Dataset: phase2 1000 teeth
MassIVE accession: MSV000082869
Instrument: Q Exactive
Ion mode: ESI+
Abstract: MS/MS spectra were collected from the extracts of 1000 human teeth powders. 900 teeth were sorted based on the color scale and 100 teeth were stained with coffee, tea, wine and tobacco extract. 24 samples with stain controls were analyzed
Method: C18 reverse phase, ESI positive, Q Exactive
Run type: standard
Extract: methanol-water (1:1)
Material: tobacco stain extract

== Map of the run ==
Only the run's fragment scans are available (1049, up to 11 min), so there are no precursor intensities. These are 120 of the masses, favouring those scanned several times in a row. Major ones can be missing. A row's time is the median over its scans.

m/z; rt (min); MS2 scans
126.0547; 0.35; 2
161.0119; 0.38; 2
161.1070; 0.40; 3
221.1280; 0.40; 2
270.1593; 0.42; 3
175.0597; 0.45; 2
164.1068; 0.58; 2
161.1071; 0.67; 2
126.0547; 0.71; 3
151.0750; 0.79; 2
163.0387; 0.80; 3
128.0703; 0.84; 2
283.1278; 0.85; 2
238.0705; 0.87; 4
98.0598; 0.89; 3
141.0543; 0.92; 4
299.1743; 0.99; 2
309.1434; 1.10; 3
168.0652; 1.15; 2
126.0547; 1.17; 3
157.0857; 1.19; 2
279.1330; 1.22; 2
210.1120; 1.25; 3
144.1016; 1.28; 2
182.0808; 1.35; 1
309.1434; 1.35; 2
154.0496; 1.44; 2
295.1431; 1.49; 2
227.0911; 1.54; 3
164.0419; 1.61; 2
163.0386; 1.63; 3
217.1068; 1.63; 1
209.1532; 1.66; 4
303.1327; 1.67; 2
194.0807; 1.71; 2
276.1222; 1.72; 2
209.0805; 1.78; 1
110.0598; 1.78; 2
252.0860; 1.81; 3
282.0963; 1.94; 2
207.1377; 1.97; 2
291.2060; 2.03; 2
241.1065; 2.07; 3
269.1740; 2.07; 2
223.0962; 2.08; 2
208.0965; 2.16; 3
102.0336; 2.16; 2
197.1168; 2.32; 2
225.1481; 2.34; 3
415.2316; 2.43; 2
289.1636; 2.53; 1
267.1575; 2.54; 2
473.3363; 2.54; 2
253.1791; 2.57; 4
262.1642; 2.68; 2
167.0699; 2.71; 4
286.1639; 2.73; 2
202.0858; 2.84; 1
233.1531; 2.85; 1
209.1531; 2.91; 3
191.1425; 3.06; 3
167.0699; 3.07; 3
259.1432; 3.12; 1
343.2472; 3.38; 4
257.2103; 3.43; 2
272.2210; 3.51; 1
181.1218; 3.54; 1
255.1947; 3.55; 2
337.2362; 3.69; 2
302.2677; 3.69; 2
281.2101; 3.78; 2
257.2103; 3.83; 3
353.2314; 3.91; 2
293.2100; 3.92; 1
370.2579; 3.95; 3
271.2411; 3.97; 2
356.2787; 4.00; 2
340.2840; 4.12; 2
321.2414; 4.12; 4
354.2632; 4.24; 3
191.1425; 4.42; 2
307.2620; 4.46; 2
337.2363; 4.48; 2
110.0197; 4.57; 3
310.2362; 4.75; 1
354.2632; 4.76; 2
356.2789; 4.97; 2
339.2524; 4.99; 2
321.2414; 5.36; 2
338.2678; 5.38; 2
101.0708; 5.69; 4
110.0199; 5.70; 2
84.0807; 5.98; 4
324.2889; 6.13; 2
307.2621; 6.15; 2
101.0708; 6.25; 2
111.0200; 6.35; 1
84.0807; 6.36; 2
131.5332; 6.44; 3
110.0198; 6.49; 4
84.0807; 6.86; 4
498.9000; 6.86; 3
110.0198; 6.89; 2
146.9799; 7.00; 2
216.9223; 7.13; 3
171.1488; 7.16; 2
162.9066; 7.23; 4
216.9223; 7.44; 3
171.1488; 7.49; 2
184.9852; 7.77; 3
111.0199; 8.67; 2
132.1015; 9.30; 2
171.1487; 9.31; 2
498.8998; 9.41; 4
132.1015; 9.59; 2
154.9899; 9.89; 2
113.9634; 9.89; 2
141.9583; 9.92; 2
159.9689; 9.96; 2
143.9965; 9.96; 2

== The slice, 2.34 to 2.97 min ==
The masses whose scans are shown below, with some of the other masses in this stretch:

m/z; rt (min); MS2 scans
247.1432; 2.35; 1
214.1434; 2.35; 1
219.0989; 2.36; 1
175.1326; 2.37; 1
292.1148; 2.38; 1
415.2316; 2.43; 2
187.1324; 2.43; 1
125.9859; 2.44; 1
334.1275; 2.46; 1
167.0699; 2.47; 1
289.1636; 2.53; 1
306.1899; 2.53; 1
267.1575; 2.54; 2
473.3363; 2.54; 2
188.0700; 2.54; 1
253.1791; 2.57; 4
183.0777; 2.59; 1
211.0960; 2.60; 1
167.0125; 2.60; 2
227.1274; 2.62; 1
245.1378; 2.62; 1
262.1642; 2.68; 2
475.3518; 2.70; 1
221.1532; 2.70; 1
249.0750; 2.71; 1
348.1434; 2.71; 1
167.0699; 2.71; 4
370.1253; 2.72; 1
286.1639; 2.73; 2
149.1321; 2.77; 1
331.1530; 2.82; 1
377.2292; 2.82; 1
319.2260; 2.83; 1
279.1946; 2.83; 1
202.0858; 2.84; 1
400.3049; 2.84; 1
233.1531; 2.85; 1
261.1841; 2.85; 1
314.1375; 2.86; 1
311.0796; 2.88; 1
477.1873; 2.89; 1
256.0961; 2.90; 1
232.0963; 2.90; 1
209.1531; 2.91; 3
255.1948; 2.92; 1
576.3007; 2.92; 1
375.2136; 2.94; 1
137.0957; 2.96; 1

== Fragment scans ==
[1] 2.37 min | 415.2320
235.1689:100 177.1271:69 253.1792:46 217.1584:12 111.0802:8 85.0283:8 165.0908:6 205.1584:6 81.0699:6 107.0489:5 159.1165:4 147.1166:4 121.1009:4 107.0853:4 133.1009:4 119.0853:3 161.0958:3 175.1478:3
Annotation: Level 3: related to the [M+H]+ ion of 3,5,5-Trimethyl-4-[3-(beta-D-glucopyranosyloxy)butyl]-2-cyclohexene-1-one, CC1=CC(=O)CC(C)(C)C1CCC(C)OC1OC(CO)C(O)C(O)C1O, with +C2H2O (+42.0106 Da). Likely C21H34O8, observed as [M+H]+. The formula is firmer than the structure.
Peak assignments: m/z 81.0699 C6H9+; m/z 85.0283 C4H5O2+; m/z 107.0853 C8H11+; m/z 111.0802 C7H11O+; m/z 119.0853 C9H11+; m/z 121.1009 C9H13+; m/z 133.1009 C10H13+; m/z 161.0958 C11H13O+; m/z 165.0908 C10H13O2+; m/z 175.1478 C13H19+; m/z 177.1271 C12H17O+; m/z 217.1584 C15H21O+; m/z 235.1689 C15H23O2+; m/z 253.1792 C15H25O3+

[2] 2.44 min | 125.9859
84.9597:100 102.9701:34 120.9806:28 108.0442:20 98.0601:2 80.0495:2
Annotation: Reads as calcium adduct ion (CaC3H4NO2+). (p = 0.65)

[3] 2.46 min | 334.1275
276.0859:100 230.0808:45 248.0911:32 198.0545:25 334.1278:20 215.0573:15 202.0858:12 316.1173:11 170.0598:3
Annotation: C17H20NO6+; most likely C17H19NO6 as [M+H]+. No structure assigned. (p = 0.98).
Peak assignments: m/z 198.0545 C12H8NO2+; m/z 202.0858 C12H12NO2+; m/z 215.0573 C12H9NO3+•; m/z 230.0808 C13H12NO3+; m/z 248.0911 C13H14NO4+ (loss of C4H6O2); m/z 276.0859 C14H14NO5+ (loss of C3H6O); m/z 316.1173 C17H18NO5+ (loss of H2O); m/z 334.1278 precursor

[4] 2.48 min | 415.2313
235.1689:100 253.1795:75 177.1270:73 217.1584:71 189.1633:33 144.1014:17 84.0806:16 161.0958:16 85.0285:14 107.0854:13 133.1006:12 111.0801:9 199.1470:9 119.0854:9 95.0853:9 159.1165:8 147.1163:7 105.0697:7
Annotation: Neutral losses: C6H10O5 to 253.1795, C6H12O6 to 235.1689. Small ions: 159.1165 C12H15+, 147.1163 C11H15+, 144.1014 C7H14NO2+, 133.1006 C10H13+, 119.0854 C9H11+, 111.0801 C7H11O+, 107.0854 C8H11+, 105.0697 C8H9+, 95.0853 C7H11+, 85.0285 C4H5O2+, 84.0806 C5H10N+.

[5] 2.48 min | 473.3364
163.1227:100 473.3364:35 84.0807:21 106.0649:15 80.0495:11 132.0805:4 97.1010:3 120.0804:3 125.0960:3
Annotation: Tentative composition C28H45N2O4+. (p = 0.79).
Peak assignments: m/z 80.0495 C5H6N+; m/z 84.0807 C5H10N+; m/z 106.0649 C7H8N+; m/z 132.0805 C9H10N+; m/z 163.1227 C10H15N2+; m/z 473.3364 precursor

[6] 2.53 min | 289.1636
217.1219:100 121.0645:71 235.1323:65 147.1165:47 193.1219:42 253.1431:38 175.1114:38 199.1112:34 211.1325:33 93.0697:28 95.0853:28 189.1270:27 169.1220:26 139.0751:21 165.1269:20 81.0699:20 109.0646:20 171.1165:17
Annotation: C14H25O6+; most likely C14H24O6 as [M+H]+. No structure assigned. (p = 0.99).
Peak assignments: m/z 81.0699 C6H9+; m/z 93.0697 C7H9+; m/z 95.0853 C7H11+; m/z 109.0646 C7H9O+; m/z 121.0645 C8H9O+; m/z 139.0751 C8H11O2+; m/z 147.1165 C11H15+; m/z 165.1269 C11H17O+; m/z 169.1220 C10H17O2+; m/z 171.1165 C13H15+; m/z 175.1114 C12H15O+; m/z 189.1270 C13H17O+; m/z 193.1219 C12H17O2+; m/z 199.1112 C14H15O+; m/z 211.1325 C12H19O3+ (loss of C2H6O3); m/z 217.1219 C14H17O2+; m/z 235.1323 C14H19O3+ (loss of 3 H2O); m/z 253.1431 C14H21O4+ (loss of 2 H2O)
Ranked candidates for C14H24O6 [M+H]+: 3,10-dihydroxy-4,9-dimethyldodec-6-enedioic acid, CC(CC=CCC(C)C(O)CC(=O)O)C(O)CC(=O)O (0.30); not listed (0.70)

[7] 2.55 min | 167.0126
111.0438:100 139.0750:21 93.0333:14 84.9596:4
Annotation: Reads as calcium adduct ion (CaC5H7N2O2+). This scan alone may not settle the call. (p = 0.68)

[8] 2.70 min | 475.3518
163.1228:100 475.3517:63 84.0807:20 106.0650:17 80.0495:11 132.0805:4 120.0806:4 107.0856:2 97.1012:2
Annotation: The ion is C28H47N2O4+. (p = 0.92).
Peak assignments: m/z 80.0495 C5H6N+; m/z 84.0807 C5H10N+; m/z 106.0650 C7H8N+; m/z 132.0805 C9H10N+; m/z 163.1228 C10H15N2+; m/z 475.3517 precursor

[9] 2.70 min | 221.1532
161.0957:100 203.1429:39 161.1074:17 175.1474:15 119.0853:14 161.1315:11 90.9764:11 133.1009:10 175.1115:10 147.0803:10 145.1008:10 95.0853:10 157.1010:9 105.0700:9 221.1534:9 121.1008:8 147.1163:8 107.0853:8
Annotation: The ion is C14H21O2+. (p = 1.00).
Peak assignments: m/z 95.0853 C7H11+; m/z 105.0700 C8H9+; m/z 107.0853 C8H11+; m/z 119.0853 C9H11+; m/z 121.1008 C9H13+; m/z 133.1009 C10H13+ (loss of C4H8O2); m/z 145.1008 C11H13+ (loss of C3H8O2); m/z 147.0803 C10H11O+ (loss of C4H10O); m/z 147.1163 C11H15+ (loss of C3H6O2); m/z 157.1010 C12H13+; m/z 161.0957 C11H13O+ (loss of C3H8O); m/z 161.1315 C12H17+ (loss of C2H4O2); m/z 175.1115 C12H15O+ (loss of C2H6O); m/z 175.1474 C13H19+ (loss of CH2O2); m/z 203.1429 C14H19O+ (loss of H2O); m/z 221.1534 precursor

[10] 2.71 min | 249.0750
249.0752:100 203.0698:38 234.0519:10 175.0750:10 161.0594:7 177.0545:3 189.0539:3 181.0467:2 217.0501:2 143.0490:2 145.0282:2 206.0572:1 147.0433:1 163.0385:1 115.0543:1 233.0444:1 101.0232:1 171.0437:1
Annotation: C13H13O5+; most likely C13H12O5 as [M+H]+. No structure assigned. (p = 0.96).
Peak assignments: m/z 143.0490 C10H7O+; m/z 145.0282 C9H5O2+; m/z 161.0594 C10H9O2+ (loss of C3H4O3); m/z 175.0750 C11H11O2+ (loss of C2H2O3); m/z 177.0545 C10H9O3+ (loss of C3H4O2); m/z 189.0539 C11H9O3+ (loss of C2H4O2); m/z 203.0698 C12H11O3+ (loss of CH2O2); m/z 234.0519 C12H10O5+•; m/z 249.0752 precursor

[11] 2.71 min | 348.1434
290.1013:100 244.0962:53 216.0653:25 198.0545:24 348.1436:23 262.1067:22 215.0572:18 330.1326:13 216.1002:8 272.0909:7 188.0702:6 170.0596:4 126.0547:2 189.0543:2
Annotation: C18H22NO6+; most likely C18H21NO6 as [M+H]+. No structure assigned. (p = 0.95).
Peak assignments: m/z 188.0702 C11H10NO2+; m/z 198.0545 C12H8NO2+; m/z 215.0572 C12H9NO3+•; m/z 216.0653 C12H10NO3+; m/z 244.0962 C14H14NO3+; m/z 262.1067 C14H16NO4+ (loss of C4H6O2); m/z 272.0909 C15H14NO4+ (loss of C3H8O2); m/z 290.1013 C15H16NO5+ (loss of C3H6O); m/z 330.1326 C18H20NO5+ (loss of H2O); m/z 348.1436 precursor

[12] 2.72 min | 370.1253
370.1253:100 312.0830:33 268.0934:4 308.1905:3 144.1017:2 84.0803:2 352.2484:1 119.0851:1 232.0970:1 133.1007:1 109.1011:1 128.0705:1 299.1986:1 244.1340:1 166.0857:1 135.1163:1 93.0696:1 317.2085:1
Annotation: Comes out with scan 11, and the two masses fit one molecule, C18H21NO6, as [M+H]+ there and [M+Na]+ here. The ion is then C18H21NNaO6+.
Peak assignments: m/z 84.0803 C5H10N+; m/z 144.1017 C7H14NO2+; m/z 268.0934 C14H15NNaO3+; m/z 312.0830 C15H15NNaO5+ (loss of C3H6O); m/z 370.1253 precursor

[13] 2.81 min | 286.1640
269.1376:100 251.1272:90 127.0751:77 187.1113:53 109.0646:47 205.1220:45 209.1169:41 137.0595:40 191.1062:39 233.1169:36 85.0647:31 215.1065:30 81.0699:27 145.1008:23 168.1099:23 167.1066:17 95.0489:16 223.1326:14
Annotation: C14H24NO5+; most likely C14H20O5 as [M+NH4]+. No structure assigned. (p = 0.99).
Peak assignments: m/z 81.0699 C6H9+; m/z 85.0647 C5H9O+; m/z 95.0489 C6H7O+; m/z 109.0646 C7H9O+; m/z 127.0751 C7H11O2+; m/z 137.0595 C8H9O2+; m/z 145.1008 C11H13+; m/z 167.1066 C10H15O2+; m/z 187.1113 C13H15O+; m/z 191.1062 C12H15O2+; m/z 205.1220 C13H17O2+; m/z 209.1169 C12H17O3+ (loss of C2H7NO2); m/z 215.1065 C14H15O2+; m/z 223.1326 C13H19O3+ (loss of CH5NO2); m/z 233.1169 C14H17O3+ (loss of 2 H2O + NH3); m/z 251.1272 C14H19O4+ (loss of H2O + NH3); m/z 269.1376 C14H21O5+ (loss of NH3)

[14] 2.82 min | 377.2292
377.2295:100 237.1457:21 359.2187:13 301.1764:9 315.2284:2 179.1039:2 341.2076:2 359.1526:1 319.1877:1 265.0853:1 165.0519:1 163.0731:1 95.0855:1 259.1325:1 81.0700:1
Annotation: C20H34NaO5+; most likely C20H34O5 as [M+Na]+. No structure assigned. (p = 0.94).
Peak assignments: m/z 165.0519 C7H10NaO3+; m/z 179.1039 C9H16NaO2+; m/z 237.1457 C12H22NaO3+; m/z 301.1764 C17H26NaO3+ (loss of C3H8O2); m/z 315.2284 C19H32NaO2+ (loss of CH2O3); m/z 319.1877 C17H28NaO4+ (loss of C3H6O); m/z 359.2187 C20H32NaO4+ (loss of H2O); m/z 377.2295 precursor
Ranked candidates for C20H34O5 [M+Na]+: CCC(O)C(C)C=CC(=O)C(C)CC(C)C1OC(=O)C(C)C(O)C1C (in silico) (0.12); CC(=O)CCC(C=CC(C)(O)CC(O)C=C(C)CCC(=O)O)C(C)C (0.05); CCC1OC(=O)C(C)=CC(C)C(O)C(C)CCC(=O)C(C)C(O)C1C (0.03); not listed (0.80)

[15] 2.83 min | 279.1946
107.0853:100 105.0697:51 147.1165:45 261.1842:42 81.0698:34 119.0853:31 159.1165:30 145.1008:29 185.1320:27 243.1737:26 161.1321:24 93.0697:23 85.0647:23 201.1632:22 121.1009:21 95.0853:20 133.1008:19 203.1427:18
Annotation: The ion is C17H27O3+. (p = 1.00).
Peak assignments: m/z 81.0698 C6H9+; m/z 85.0647 C5H9O+; m/z 93.0697 C7H9+; m/z 95.0853 C7H11+; m/z 105.0697 C8H9+; m/z 107.0853 C8H11+; m/z 119.0853 C9H11+; m/z 121.1009 C9H13+; m/z 133.1008 C10H13+; m/z 145.1008 C11H13+; m/z 147.1165 C11H15+; m/z 159.1165 C12H15+; m/z 161.1321 C12H17+; m/z 185.1320 C14H17+; m/z 201.1632 C15H21+ (loss of C2H6O3); m/z 203.1427 C14H19O+ (loss of C3H8O2); m/z 243.1737 C17H23O+ (loss of 2 H2O); m/z 261.1842 C17H25O2+ (loss of H2O)

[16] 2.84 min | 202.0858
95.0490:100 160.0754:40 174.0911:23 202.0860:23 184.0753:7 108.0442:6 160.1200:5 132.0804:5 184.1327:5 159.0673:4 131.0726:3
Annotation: The ion is C12H12NO2+. (p = 0.99).
Peak assignments: m/z 95.0490 C6H7O+; m/z 108.0442 C6H6NO+ (loss of C6H6O); m/z 132.0804 C9H10N+ (loss of C3H2O2); m/z 160.0754 C10H10NO+ (loss of C2H2O); m/z 174.0911 C11H12NO+ (loss of CO); m/z 184.0753 C12H10NO+ (loss of H2O); m/z 202.0860 precursor

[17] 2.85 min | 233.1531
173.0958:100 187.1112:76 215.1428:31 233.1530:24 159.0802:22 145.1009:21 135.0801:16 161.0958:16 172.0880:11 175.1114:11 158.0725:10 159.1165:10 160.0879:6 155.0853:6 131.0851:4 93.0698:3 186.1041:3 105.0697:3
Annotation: The ion is C15H21O2+. (p = 1.00).
Peak assignments: m/z 135.0801 C9H11O+ (loss of C6H10O); m/z 145.1009 C11H13+ (loss of C4H8O2); m/z 155.0853 C12H11+; m/z 158.0725 C11H10O+•; m/z 159.0802 C11H11O+ (loss of C4H10O); m/z 159.1165 C12H15+ (loss of C3H6O2); m/z 161.0958 C11H13O+ (loss of C4H8O); m/z 172.0880 C12H12O+•; m/z 173.0958 C12H13O+ (loss of C3H8O); m/z 175.1114 C12H15O+ (loss of C3H6O); m/z 187.1112 C13H15O+ (loss of C2H6O); m/z 215.1428 C15H19O+ (loss of H2O); m/z 233.1530 precursor

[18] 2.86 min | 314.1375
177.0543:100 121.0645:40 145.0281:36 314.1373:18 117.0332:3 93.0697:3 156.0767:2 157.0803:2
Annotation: feruloyltyramine, C18H19NO4, [M+H]+, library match (level 2). SMILES COc1cc(C=CC(=O)NCCc2ccc(O)cc2)ccc1O Isomers are not excluded.
Peak assignments: m/z 93.0697 C7H9+; m/z 117.0332 C8H5O+; m/z 121.0645 C8H9O+ (*CCc1ccc(O)cc1); m/z 145.0281 C9H5O2+; m/z 177.0543 C10H9O3+ feruloyl acylium; m/z 314.1373 precursor

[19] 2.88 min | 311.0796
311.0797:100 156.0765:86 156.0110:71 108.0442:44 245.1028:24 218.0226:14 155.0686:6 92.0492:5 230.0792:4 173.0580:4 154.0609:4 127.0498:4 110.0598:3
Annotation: Sulfadimethoxine, C12H14N4O4S, [M+H]+, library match (level 2). SMILES COc1cc(NS(=O)(=O)c2ccc(N)cc2)nc(OC)n1. Belongs to Benzene and substituted derivatives.
Peak assignments: m/z 92.0492 C6H6N+ (*c1ccc(N)cc1); m/z 108.0442 C6H6NO+; m/z 110.0598 C6H8NO+; m/z 127.0498 C5H7N2O2+; m/z 154.0609 C6H8N3O2+ (*Nc1cc(OC)nc(OC)n1); m/z 156.0110 C6H6NO2S+ (*S(=O)(=O)c1ccc(N)cc1); m/z 156.0765 C6H10N3O2+ (*Nc1cc(OC)nc(OC)n1); m/z 218.0226 C6H8N3O4S+ (*S(=O)(=O)Nc1cc(OC)nc(OC)n1); m/z 245.1028 C12H13N4O2+ (loss of H2O2S); m/z 311.0797 precursor

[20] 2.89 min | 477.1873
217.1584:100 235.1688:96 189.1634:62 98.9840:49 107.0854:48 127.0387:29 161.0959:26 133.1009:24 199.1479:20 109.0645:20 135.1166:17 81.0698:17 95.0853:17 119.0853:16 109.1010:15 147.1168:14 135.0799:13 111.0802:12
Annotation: Candidate ion formulas, none certain: C21H34O10P+, score 0.49; C26H30NaO7+, score 0.20. Small ions: 147.1168 C11H15+, 135.1166 C10H15+, 135.0799 C9H11O+, 133.1009 C10H13+, 127.0387 C6H7O3+, 119.0853 C9H11+, 111.0802 C7H11O+, 109.1010 C8H13+, 109.0645 C7H9O+, 107.0854 C8H11+, 95.0853 C7H11+, 81.0698 C6H9+.

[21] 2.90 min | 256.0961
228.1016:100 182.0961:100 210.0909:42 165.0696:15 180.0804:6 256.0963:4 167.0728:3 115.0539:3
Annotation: C15H14NO3+; most likely C15H13NO3 as [M+H]+. No structure assigned. (p = 0.80).
Peak assignments: m/z 165.0696 C13H9+ (loss of C2H5NO3); m/z 180.0804 C13H10N+ (loss of C2H4O3); m/z 182.0961 C13H12N+ (loss of C2H2O3); m/z 210.0909 C14H12NO+ (loss of CH2O2); m/z 228.1016 C14H14NO2+ (loss of CO); m/z 256.0963 precursor
Ranked candidates for C15H13NO3 [M+H]+: O=Cc1ccc2n1C(Cc1ccccc1)C(=O)OC2 (0.31); not listed (0.69)

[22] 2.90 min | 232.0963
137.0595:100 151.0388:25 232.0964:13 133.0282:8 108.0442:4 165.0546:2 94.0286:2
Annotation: The ion is C13H14NO3+. (p = 0.99).
Peak assignments: m/z 133.0282 C8H5O2+ (loss of C5H9NO); m/z 137.0595 C8H9O2+ (loss of C5H5NO); m/z 151.0388 C8H7O3+ (loss of C5H7N); m/z 232.0964 precursor

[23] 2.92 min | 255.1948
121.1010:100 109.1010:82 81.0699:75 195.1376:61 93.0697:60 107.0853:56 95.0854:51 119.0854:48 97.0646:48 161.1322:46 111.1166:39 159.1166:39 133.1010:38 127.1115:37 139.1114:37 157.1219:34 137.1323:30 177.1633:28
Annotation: The ion is C15H27O3+. (p = 1.00).
Peak assignments: m/z 81.0699 C6H9+; m/z 93.0697 C7H9+; m/z 95.0854 C7H11+; m/z 97.0646 C6H9O+; m/z 107.0853 C8H11+; m/z 109.1010 C8H13+; m/z 111.1166 C8H15+; m/z 119.0854 C9H11+; m/z 121.1010 C9H13+; m/z 127.1115 C8H15O+; m/z 133.1010 C10H13+; m/z 137.1323 C10H17+; m/z 139.1114 C9H15O+; m/z 157.1219 C9H17O2+ (loss of C6H10O); m/z 159.1166 C12H15+; m/z 161.1322 C12H17+; m/z 177.1633 C13H21+ (loss of C2H6O3); m/z 195.1376 C12H19O2+ (loss of C3H8O)

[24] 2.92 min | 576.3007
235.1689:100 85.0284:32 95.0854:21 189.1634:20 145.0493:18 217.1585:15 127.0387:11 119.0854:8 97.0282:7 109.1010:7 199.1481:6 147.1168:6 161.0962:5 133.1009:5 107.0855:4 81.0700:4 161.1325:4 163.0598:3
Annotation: Level 3: related to the [M+NH4]+ ion of jasminoside R, CC1=C(C(=O)OC2OC(COC3OC(CO)C(O)C(O)C3O)C(O)C(O)C2O)C(C)(C)CC=C1, with +C5H8 (+68.0626 Da). So [M+NH4]+ of C27H42O12. Treat the relationship as a lead only.
Peak assignments: m/z 81.0700 C6H9+; m/z 85.0284 C4H5O2+; m/z 95.0854 C7H11+; m/z 97.0282 C5H5O2+; m/z 107.0855 C8H11+; m/z 109.1010 C8H13+; m/z 119.0854 C9H11+; m/z 127.0387 C6H7O3+; m/z 133.1009 C10H13+; m/z 145.0493 C6H9O4+; m/z 147.1168 C11H15+; m/z 161.1325 C12H17+; m/z 163.0598 C6H11O5+; m/z 189.1634 C14H21+; m/z 217.1585 C15H21O+; m/z 235.1689 C15H23O2+

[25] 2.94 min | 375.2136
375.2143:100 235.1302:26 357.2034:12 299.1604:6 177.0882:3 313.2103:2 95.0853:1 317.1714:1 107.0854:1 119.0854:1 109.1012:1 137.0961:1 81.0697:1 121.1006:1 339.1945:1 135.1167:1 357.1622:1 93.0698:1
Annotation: C20H32NaO5+; most likely C20H32O5 as [M+Na]+. No structure assigned. (p = 0.96).
Peak assignments: m/z 81.0697 C6H9+; m/z 95.0853 C7H11+; m/z 107.0854 C8H11+; m/z 109.1012 C8H13+; m/z 119.0854 C9H11+; m/z 137.0961 C9H13O+; m/z 177.0882 C9H14NaO2+; m/z 235.1302 C12H20NaO3+; m/z 299.1604 C17H24NaO3+ (loss of C3H8O2); m/z 317.1714 C17H26NaO4+ (loss of C3H6O); m/z 357.2034 C20H30NaO4+ (loss of H2O); m/z 375.2143 precursor
Ranked candidates for C20H32O5 [M+Na]+: Neorustmicin D, CCC1OC(=O)C(C)C(O)C(=O)CC(C)=CC(C)C(O)C(C)=CC1C (0.15); Neorustmicin C, CCC1OC(=O)C(C)C(O)C(C)=CC(=O)CC(C)C(O)C(C)=CC1C (0.07); not listed (0.78)

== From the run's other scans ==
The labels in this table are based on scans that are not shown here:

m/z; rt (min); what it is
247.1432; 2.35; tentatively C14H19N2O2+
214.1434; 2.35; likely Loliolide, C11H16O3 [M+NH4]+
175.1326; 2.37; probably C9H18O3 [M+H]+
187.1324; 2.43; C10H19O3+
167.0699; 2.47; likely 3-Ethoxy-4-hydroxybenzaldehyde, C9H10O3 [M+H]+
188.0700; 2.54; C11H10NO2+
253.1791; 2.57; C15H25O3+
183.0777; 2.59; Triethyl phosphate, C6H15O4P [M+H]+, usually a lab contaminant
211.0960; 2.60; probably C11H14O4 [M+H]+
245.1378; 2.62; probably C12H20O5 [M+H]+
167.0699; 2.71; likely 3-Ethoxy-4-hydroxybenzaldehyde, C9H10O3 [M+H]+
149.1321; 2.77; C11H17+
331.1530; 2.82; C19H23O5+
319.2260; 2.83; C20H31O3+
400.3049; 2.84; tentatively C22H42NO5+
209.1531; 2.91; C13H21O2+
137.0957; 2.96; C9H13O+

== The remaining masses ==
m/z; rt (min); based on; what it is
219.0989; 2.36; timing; probably [M+Na]+ of the molecule that gives 214.1434 (likely Loliolide)
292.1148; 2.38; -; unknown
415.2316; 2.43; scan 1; probably C21H34O8 [M+H]+
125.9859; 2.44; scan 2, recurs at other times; probably a calcium adduct ion (perhaps background, or a peak's tail)
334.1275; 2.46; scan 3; probably C17H19NO6 [M+H]+
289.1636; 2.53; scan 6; probably C14H24O6 [M+H]+
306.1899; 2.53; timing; probably [M+NH4]+ of the molecule that gives 289.1636 (C14H24O6)
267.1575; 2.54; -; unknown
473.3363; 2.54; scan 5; tentatively C28H45N2O4+
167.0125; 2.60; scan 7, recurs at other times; probably a calcium adduct ion (perhaps background, or a peak's tail)
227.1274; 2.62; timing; probably [M+H-H2O]+ of the molecule that gives 245.1378 (C12H20O5)
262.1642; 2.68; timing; probably [M+NH4]+ of the molecule that gives 245.1378 (C12H20O5)
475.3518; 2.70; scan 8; C28H47N2O4+
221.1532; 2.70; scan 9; C14H21O2+
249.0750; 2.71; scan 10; probably C13H12O5 [M+H]+
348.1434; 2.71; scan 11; probably C18H21NO6 [M+H]+
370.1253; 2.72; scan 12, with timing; probably [M+Na]+ of the molecule that gives 348.1434 (C18H21NO6)
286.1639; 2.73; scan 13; probably C14H20O5 [M+NH4]+
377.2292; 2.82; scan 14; probably C20H34O5 [M+Na]+
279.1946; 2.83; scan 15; C17H27O3+
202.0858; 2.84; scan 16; C12H12NO2+
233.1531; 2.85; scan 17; C15H21O2+
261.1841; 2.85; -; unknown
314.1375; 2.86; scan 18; putatively feruloyltyramine, C18H19NO4 [M+H]+
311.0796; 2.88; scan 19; putatively Sulfadimethoxine, C12H14N4O4S [M+H]+, often an added standard
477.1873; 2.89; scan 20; unknown
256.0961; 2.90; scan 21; probably C15H13NO3 [M+H]+
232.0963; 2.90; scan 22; C13H14NO3+
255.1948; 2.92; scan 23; C15H27O3+
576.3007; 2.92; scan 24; probably C27H42O12 [M+NH4]+
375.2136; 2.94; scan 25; probably C20H32O5 [M+Na]+

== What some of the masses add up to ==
- At 2.35 min, 2 masses probably come from one molecule, likely Loliolide (C11H16O3): 214.1434 [M+NH4]+ and 219.0989 [M+Na]+.
- At 2.53 min, 2 masses probably come from one molecule, C14H24O6: 289.1636 [M+H]+ and 306.1899 [M+NH4]+.
- At 2.62 min, 3 masses probably come from one molecule, C12H20O5: 245.1378 [M+H]+, 262.1642 [M+NH4]+ and 227.1274 [M+H-H2O]+.
- At 2.71 min, 2 masses probably come from one molecule, C18H21NO6: 348.1434 [M+H]+ and 370.1253 [M+Na]+.